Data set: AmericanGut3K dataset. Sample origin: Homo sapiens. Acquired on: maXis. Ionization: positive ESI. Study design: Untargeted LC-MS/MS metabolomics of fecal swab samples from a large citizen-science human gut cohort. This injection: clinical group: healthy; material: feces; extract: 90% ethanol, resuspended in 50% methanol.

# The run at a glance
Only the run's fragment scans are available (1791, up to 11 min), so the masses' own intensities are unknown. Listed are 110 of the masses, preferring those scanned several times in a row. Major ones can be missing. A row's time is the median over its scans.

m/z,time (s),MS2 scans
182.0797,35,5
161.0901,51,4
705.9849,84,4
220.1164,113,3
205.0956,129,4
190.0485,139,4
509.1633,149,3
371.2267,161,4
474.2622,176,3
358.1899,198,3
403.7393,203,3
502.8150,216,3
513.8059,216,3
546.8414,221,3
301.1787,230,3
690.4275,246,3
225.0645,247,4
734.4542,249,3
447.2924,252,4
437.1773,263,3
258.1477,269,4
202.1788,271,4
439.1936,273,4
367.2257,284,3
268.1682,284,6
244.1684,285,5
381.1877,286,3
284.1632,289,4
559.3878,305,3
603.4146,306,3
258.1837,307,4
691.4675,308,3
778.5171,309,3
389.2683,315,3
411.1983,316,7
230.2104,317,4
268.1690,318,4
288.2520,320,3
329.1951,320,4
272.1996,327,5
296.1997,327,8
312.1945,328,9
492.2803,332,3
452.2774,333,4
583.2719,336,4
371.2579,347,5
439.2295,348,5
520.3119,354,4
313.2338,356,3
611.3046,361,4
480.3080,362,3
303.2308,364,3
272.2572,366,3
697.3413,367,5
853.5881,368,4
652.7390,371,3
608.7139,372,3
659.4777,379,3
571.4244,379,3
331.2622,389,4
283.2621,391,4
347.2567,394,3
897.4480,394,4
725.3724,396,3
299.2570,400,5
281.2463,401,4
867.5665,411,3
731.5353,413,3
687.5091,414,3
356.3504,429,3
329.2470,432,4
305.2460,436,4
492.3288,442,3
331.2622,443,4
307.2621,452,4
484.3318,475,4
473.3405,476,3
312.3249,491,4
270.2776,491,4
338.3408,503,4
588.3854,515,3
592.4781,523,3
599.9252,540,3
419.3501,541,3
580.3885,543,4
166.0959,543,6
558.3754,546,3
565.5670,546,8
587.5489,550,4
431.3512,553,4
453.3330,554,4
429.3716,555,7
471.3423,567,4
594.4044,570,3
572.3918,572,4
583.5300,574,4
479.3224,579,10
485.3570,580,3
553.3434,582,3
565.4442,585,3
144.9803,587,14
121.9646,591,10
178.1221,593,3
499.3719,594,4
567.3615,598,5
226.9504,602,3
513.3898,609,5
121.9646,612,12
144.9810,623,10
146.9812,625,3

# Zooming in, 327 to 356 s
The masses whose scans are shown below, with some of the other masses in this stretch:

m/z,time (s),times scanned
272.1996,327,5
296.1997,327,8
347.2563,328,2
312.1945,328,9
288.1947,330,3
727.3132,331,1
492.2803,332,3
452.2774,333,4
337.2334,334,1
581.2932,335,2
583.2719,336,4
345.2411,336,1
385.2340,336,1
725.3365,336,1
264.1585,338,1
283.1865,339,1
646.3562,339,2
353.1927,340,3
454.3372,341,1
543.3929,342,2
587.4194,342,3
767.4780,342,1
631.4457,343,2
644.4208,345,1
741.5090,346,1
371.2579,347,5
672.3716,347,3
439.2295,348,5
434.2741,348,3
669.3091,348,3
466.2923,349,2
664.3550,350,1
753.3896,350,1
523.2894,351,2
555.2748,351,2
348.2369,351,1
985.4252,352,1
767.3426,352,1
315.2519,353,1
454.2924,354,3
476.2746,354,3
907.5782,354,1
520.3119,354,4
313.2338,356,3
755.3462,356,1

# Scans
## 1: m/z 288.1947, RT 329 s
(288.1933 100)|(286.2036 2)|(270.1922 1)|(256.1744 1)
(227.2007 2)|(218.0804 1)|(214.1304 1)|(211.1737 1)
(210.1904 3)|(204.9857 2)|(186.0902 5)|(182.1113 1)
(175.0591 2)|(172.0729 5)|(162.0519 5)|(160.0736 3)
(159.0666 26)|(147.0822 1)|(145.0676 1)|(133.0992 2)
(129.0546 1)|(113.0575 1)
Composition C18H26NO2+; not identified further. Likely class: Quinolines and derivatives. This scan alone may not settle the call.

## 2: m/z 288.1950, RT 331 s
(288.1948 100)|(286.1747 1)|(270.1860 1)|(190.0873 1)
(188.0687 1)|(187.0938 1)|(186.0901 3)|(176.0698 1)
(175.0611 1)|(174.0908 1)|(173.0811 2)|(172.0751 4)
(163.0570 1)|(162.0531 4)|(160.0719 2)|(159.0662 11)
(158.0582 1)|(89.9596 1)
Fragment formulas: 188.0687 C11H10NO2+, 186.0901 C12H12NO+, 172.0751 C11H10NO+, 162.0531 C9H8NO2+. Composition C18H26NO2+; not identified further. Likely class: Quinolines and derivatives.

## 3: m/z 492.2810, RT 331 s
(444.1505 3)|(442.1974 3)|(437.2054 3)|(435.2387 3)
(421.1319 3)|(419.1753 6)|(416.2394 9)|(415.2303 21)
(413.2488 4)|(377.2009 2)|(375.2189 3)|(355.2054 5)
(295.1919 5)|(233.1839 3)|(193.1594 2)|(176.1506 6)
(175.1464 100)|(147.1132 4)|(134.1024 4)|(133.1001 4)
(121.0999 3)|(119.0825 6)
Assigned ions: 415.2303 C21H35O8+, 175.1464 C13H19+, 133.1001 C10H13+. C23H42NO10+; most likely C23H38O10 as [M+NH4]+. No structure assigned. Likely class: Carboxylic acids and derivatives.
Ranked candidates for C23H38O10 [M+NH4]+: (4,6,7,9-tetraacetyloxy-5-propyldecan-2-yl) acetate, CCCC(C(CC(C)OC(C)=O)OC(C)=O)C(OC(C)=O)C(CC(C)OC(C)=O)OC(C)=O (9%); CCCC(CC(CC(CC(CC(C)OC(C)=O)OC(C)=O)OC(C)=O)OC(C)=O)OC(C)=O (in silico) (5%); none of these (86%)

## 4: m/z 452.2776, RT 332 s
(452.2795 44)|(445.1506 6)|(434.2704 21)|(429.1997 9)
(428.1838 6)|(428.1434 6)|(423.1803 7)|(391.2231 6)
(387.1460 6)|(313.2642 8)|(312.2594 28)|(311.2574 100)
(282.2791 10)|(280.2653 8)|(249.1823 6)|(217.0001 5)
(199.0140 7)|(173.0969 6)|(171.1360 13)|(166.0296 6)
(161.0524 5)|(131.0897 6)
Fragment formulas: 391.2231 C19H36O6P+, 311.2574 C19H35O3+, 282.2791 C18H36NO+, 199.0140 C8H8O4P+, 171.1360 C10H19O2+. Fragments are those of a lysophosphatidylethanolamine. Mass fits LPE 16:1, C21H42NO7P, as [M+H]+.

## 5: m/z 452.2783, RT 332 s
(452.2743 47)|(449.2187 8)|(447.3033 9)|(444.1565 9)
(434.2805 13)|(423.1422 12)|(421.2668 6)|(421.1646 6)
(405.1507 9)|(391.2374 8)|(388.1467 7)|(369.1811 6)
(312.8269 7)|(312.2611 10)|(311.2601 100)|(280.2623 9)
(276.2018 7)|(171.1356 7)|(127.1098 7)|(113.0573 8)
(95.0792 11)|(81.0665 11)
Precursor loses C2H8NO4P to 311.2601. Composition C21H43NO7P+; not identified further. This scan alone may not settle the call.

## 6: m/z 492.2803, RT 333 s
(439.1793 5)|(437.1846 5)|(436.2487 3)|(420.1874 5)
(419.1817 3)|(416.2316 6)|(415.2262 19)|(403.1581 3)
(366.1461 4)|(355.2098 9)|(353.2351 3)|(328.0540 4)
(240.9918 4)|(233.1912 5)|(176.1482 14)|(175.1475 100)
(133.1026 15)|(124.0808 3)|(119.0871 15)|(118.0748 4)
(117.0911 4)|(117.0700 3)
C23H42NO10+; most likely C23H38O10 as [M+NH4]+. No structure assigned. This scan alone may not settle the call.

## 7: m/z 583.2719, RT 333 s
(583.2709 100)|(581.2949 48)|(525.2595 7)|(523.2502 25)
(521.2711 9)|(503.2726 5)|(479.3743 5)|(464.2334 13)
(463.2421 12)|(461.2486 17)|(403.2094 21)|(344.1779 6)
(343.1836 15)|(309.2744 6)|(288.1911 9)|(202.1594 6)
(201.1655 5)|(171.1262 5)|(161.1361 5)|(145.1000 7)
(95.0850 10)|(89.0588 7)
Precursor loses C2H4O2 to 523.2502, C6H12O6 to 403.2094. Best ion formula, uncertain: C27H44NaO12+. This scan alone may not settle the call.

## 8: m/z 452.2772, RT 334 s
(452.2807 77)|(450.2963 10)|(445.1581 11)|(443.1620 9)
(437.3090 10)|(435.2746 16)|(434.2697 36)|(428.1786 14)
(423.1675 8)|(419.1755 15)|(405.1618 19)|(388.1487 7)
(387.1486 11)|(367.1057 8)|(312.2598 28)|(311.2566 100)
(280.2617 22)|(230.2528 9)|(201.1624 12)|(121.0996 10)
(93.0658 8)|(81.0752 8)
Assigned ions: 311.2566 C19H35O3+, 280.2617 C18H34NO+, 201.1624 C15H21+. Lipid: LPE 16:1 (C21H42NO7P, [M+H]+).

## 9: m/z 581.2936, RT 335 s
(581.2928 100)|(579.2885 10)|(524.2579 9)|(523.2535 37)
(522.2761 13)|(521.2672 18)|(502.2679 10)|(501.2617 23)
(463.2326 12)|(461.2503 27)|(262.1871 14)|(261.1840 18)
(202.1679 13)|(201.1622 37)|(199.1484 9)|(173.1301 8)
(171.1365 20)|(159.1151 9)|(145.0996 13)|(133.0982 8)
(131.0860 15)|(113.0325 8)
Precursor loses C2H4O2 to 521.2672. Assigned product ions: 523.2535 C27H39O10+, 461.2503 C26H37O7+, 201.1622 C15H21+. Best ion formula, uncertain: C30H45O11+.

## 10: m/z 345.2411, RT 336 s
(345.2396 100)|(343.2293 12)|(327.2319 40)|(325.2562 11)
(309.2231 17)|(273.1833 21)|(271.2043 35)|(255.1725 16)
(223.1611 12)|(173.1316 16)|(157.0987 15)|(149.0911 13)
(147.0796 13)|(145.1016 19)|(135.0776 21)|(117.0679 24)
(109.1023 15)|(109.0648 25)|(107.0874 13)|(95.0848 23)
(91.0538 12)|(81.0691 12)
Peaks explained: 327.2319 C22H31O2+, 271.2043 C19H27O+. Composition C22H33O3+; not identified further.

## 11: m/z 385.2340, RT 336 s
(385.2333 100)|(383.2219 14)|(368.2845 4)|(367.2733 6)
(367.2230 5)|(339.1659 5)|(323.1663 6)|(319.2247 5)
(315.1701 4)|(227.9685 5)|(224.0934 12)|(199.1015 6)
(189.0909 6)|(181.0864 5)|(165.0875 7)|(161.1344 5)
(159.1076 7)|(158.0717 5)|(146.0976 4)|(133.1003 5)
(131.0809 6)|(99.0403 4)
Precursor loses H2O to 367.2230. Fragments with one fitting formula: 133.1003 C10H13+.

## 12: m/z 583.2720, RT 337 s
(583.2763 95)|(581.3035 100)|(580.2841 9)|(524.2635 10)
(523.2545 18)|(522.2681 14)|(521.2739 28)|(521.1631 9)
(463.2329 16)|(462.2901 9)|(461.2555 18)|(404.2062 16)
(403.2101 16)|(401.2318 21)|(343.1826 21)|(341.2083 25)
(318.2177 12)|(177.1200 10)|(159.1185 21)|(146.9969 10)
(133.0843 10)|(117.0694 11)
Precursor loses C6H12O6 to 403.2101. Fragments with one fitting formula: 117.0694 C9H9+.

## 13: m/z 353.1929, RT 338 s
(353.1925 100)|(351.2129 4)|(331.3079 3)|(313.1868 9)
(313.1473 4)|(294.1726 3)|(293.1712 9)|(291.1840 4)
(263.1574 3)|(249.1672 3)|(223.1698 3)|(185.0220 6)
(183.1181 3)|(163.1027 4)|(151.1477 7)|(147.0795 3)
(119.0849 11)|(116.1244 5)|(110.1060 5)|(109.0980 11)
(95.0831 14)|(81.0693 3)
Precursor loses C2H4O2 to 293.1712. Composition C17H30NaO6+; not identified further. This scan alone may not settle the call.

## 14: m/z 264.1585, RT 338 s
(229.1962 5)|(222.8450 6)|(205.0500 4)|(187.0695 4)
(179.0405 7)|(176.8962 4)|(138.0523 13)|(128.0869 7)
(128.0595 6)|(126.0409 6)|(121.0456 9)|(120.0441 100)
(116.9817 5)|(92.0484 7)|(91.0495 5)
Formula candidates: C15H22NO3+ 0.27.

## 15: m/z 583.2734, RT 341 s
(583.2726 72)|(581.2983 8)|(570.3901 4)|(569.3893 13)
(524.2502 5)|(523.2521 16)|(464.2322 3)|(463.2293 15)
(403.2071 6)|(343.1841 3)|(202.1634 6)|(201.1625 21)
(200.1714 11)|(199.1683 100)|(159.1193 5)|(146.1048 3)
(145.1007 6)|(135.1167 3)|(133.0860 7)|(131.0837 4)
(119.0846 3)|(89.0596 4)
Precursor loses C2H4O2 to 523.2521. Peaks explained: 201.1625 C15H21+, 199.1683 C12H23O2+. Best ion formula, uncertain: C27H44NaO12+.

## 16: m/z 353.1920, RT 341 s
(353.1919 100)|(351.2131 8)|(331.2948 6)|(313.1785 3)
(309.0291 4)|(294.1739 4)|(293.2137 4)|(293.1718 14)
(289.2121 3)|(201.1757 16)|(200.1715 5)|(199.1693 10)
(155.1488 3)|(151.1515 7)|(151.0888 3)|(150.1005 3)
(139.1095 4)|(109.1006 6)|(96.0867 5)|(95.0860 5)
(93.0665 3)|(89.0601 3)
Precursor loses C2H4O2 to 293.1718. Composition C17H30NaO6+; not identified further. This scan alone may not settle the call.

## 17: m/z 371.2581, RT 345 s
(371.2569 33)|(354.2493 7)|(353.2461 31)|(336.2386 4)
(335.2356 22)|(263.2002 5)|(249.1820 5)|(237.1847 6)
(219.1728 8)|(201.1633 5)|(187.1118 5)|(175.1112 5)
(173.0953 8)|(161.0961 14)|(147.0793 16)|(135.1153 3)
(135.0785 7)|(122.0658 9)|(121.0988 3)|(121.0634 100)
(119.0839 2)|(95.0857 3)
Assigned product ions: 353.2461 C24H33O2+, 121.0634 C8H9O+. Composition C24H35O3+; not identified further. Likely class: Steroids and steroid derivatives.

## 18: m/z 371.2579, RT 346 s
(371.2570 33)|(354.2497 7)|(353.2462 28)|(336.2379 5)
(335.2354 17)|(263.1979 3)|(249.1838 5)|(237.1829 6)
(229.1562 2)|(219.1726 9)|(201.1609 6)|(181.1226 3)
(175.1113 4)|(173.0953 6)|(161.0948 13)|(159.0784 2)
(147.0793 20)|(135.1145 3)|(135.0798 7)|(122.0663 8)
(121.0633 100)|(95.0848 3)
Assigned product ions: 353.2462 C24H33O2+, 335.2354 C24H31O+, 219.1726 C15H23O+, 161.0948 C11H13O+, 147.0793 C10H11O+, 121.0633 C8H9O+. Composition C24H35O3+; not identified further. Likely class: Steroids and steroid derivatives.

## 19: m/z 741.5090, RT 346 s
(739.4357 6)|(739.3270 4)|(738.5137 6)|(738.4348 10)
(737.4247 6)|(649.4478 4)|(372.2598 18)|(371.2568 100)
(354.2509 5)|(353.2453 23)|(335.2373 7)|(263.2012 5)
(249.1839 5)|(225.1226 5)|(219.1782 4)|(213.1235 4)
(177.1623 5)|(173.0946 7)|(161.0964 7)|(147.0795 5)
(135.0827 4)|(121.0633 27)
Fragment formulas: 371.2568 C24H35O3+, 353.2453 C24H33O2+, 249.1839 C16H25O2+, 173.0946 C12H13O+, 147.0795 C10H11O+, 121.0633 C8H9O+. Composition C48H69O6+; not identified further. Likely class: Steroids and steroid derivatives.

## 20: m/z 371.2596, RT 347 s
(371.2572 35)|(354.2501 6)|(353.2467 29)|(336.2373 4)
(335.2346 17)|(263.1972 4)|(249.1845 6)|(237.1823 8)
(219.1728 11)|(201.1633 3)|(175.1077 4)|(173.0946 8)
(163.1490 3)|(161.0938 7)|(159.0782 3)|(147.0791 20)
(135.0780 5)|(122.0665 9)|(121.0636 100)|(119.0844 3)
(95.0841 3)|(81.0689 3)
Precursor loses H2O to 353.2467. Assigned product ions: 353.2467 C24H33O2+, 335.2346 C24H31O+, 237.1823 C15H25O2+, 219.1728 C15H23O+, 147.0791 C10H11O+, 121.0636 C8H9O+. [M+H]+ of C24H34O3; best candidate, uncertain: 3-Oxochola-1,4-dien-24-oic Acid, CC(CCC(=O)O)C1CCC2C3CCC4=CC(=O)C=CC4(C)C3CCC12C. Likely class: Steroids and steroid derivatives.
Ranked candidates for C24H34O3 [M+H]+: 3-Oxochola-1,4-dien-24-oic Acid, CC(CCC(=O)O)C1CCC2C3CCC4=CC(=O)C=CC4(C)C3CCC12C (62%); none of these (38%)

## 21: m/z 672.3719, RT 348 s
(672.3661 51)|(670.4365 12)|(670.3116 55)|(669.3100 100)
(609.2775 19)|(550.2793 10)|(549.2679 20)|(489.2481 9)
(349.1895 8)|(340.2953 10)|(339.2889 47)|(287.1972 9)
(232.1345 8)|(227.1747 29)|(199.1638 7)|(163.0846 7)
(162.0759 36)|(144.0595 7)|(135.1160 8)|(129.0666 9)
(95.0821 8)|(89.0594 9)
Fragments with one fitting formula: 135.1160 C10H15+, 89.0594 C4H9O2+.

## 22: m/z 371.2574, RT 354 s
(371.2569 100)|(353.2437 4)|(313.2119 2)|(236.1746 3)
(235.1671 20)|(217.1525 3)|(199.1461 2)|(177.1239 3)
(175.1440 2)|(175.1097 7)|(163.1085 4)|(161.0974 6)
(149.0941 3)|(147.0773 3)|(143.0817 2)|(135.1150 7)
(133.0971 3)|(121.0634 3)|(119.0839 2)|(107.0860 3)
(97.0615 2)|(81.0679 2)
Precursor loses H2O to 353.2437. Fragment formulas: 235.1671 C15H23O2+, 175.1097 C12H15O+, 135.1150 C10H15+. [M+H]+ of C24H34O3, probably 3-oxochola-4,6-dien-24-oate, CC(CCC(=O)O)C1CCC2C3C=CC4=CC(=O)CCC4(C)C3CCC12C. Likely class: Steroids and steroid derivatives.
Ranked candidates for C24H34O3 [M+H]+: 3-oxochola-4,6-dien-24-oate, CC(CCC(=O)O)C1CCC2C3C=CC4=CC(=O)CCC4(C)C3CCC12C (80%); C=CCC1CC2=CC(=O)CCC2(C)C2CCC3(C)C(CC(=O)O)CCC3C12 (3%); none of these (17%)

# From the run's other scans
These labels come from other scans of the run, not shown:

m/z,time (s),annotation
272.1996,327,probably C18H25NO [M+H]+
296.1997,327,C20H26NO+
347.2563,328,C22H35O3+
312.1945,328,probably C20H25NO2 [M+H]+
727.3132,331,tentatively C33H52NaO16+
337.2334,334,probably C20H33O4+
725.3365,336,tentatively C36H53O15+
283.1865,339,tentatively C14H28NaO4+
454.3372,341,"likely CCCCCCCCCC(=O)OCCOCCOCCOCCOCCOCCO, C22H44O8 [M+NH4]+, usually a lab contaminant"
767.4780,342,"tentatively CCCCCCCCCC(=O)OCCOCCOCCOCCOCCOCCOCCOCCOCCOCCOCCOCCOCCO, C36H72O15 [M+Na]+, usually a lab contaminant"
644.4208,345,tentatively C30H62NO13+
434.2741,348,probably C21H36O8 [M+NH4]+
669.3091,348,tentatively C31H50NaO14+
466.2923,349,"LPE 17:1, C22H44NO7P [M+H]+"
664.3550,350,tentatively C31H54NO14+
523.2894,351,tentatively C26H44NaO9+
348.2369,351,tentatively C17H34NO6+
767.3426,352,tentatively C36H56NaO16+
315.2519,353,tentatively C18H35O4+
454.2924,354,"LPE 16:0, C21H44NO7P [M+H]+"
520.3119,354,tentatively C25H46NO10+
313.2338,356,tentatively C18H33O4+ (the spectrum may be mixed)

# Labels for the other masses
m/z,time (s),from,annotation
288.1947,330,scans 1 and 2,probably C18H26NO2+
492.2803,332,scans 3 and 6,probably C23H38O10 [M+NH4]+
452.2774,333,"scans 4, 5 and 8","LPE 16:1, C21H42NO7P [M+H]+"
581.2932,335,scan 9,tentatively C30H45O11+
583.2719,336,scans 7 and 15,tentatively C27H44NaO12+
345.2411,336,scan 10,C22H33O3+
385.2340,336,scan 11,not assigned
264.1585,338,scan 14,not assigned
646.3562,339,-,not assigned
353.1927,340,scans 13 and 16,probably C17H30NaO6+
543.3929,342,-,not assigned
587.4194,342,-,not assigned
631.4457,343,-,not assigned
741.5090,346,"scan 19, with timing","probably [2M+H]+ of the molecule that gives 371.2579 (likely 3-oxochola-4,6-dien-24-oate)"
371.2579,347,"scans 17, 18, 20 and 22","likely 3-oxochola-4,6-dien-24-oate, C24H34O3 [M+H]+"
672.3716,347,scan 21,not assigned
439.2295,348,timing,probably [M+Na]+ of the molecule that gives 434.2741 (C21H36O8)
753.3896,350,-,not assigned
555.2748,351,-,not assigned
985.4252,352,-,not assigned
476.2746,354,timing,probably [M+Na]+ of the molecule that gives 454.2924 (LPE 16:0)
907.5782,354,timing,probably [2M+H]+ of the molecule that gives 454.2924 (LPE 16:0)
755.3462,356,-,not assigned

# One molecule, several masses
- At 347 s, 2 masses probably come from one molecule, likely 3-oxochola-4,6-dien-24-oate (C24H34O3): 371.2579 [M+H]+ and 741.5090 [2M+H]+.
- At 348 s, 2 masses probably come from one molecule, C21H36O8: 434.2741 [M+NH4]+ and 439.2295 [M+Na]+.
- At 354 s, 3 masses probably come from one molecule, LPE 16:0 (C21H44NO7P): 454.2924 [M+H]+, 476.2746 [M+Na]+ and 907.5782 [2M+H]+.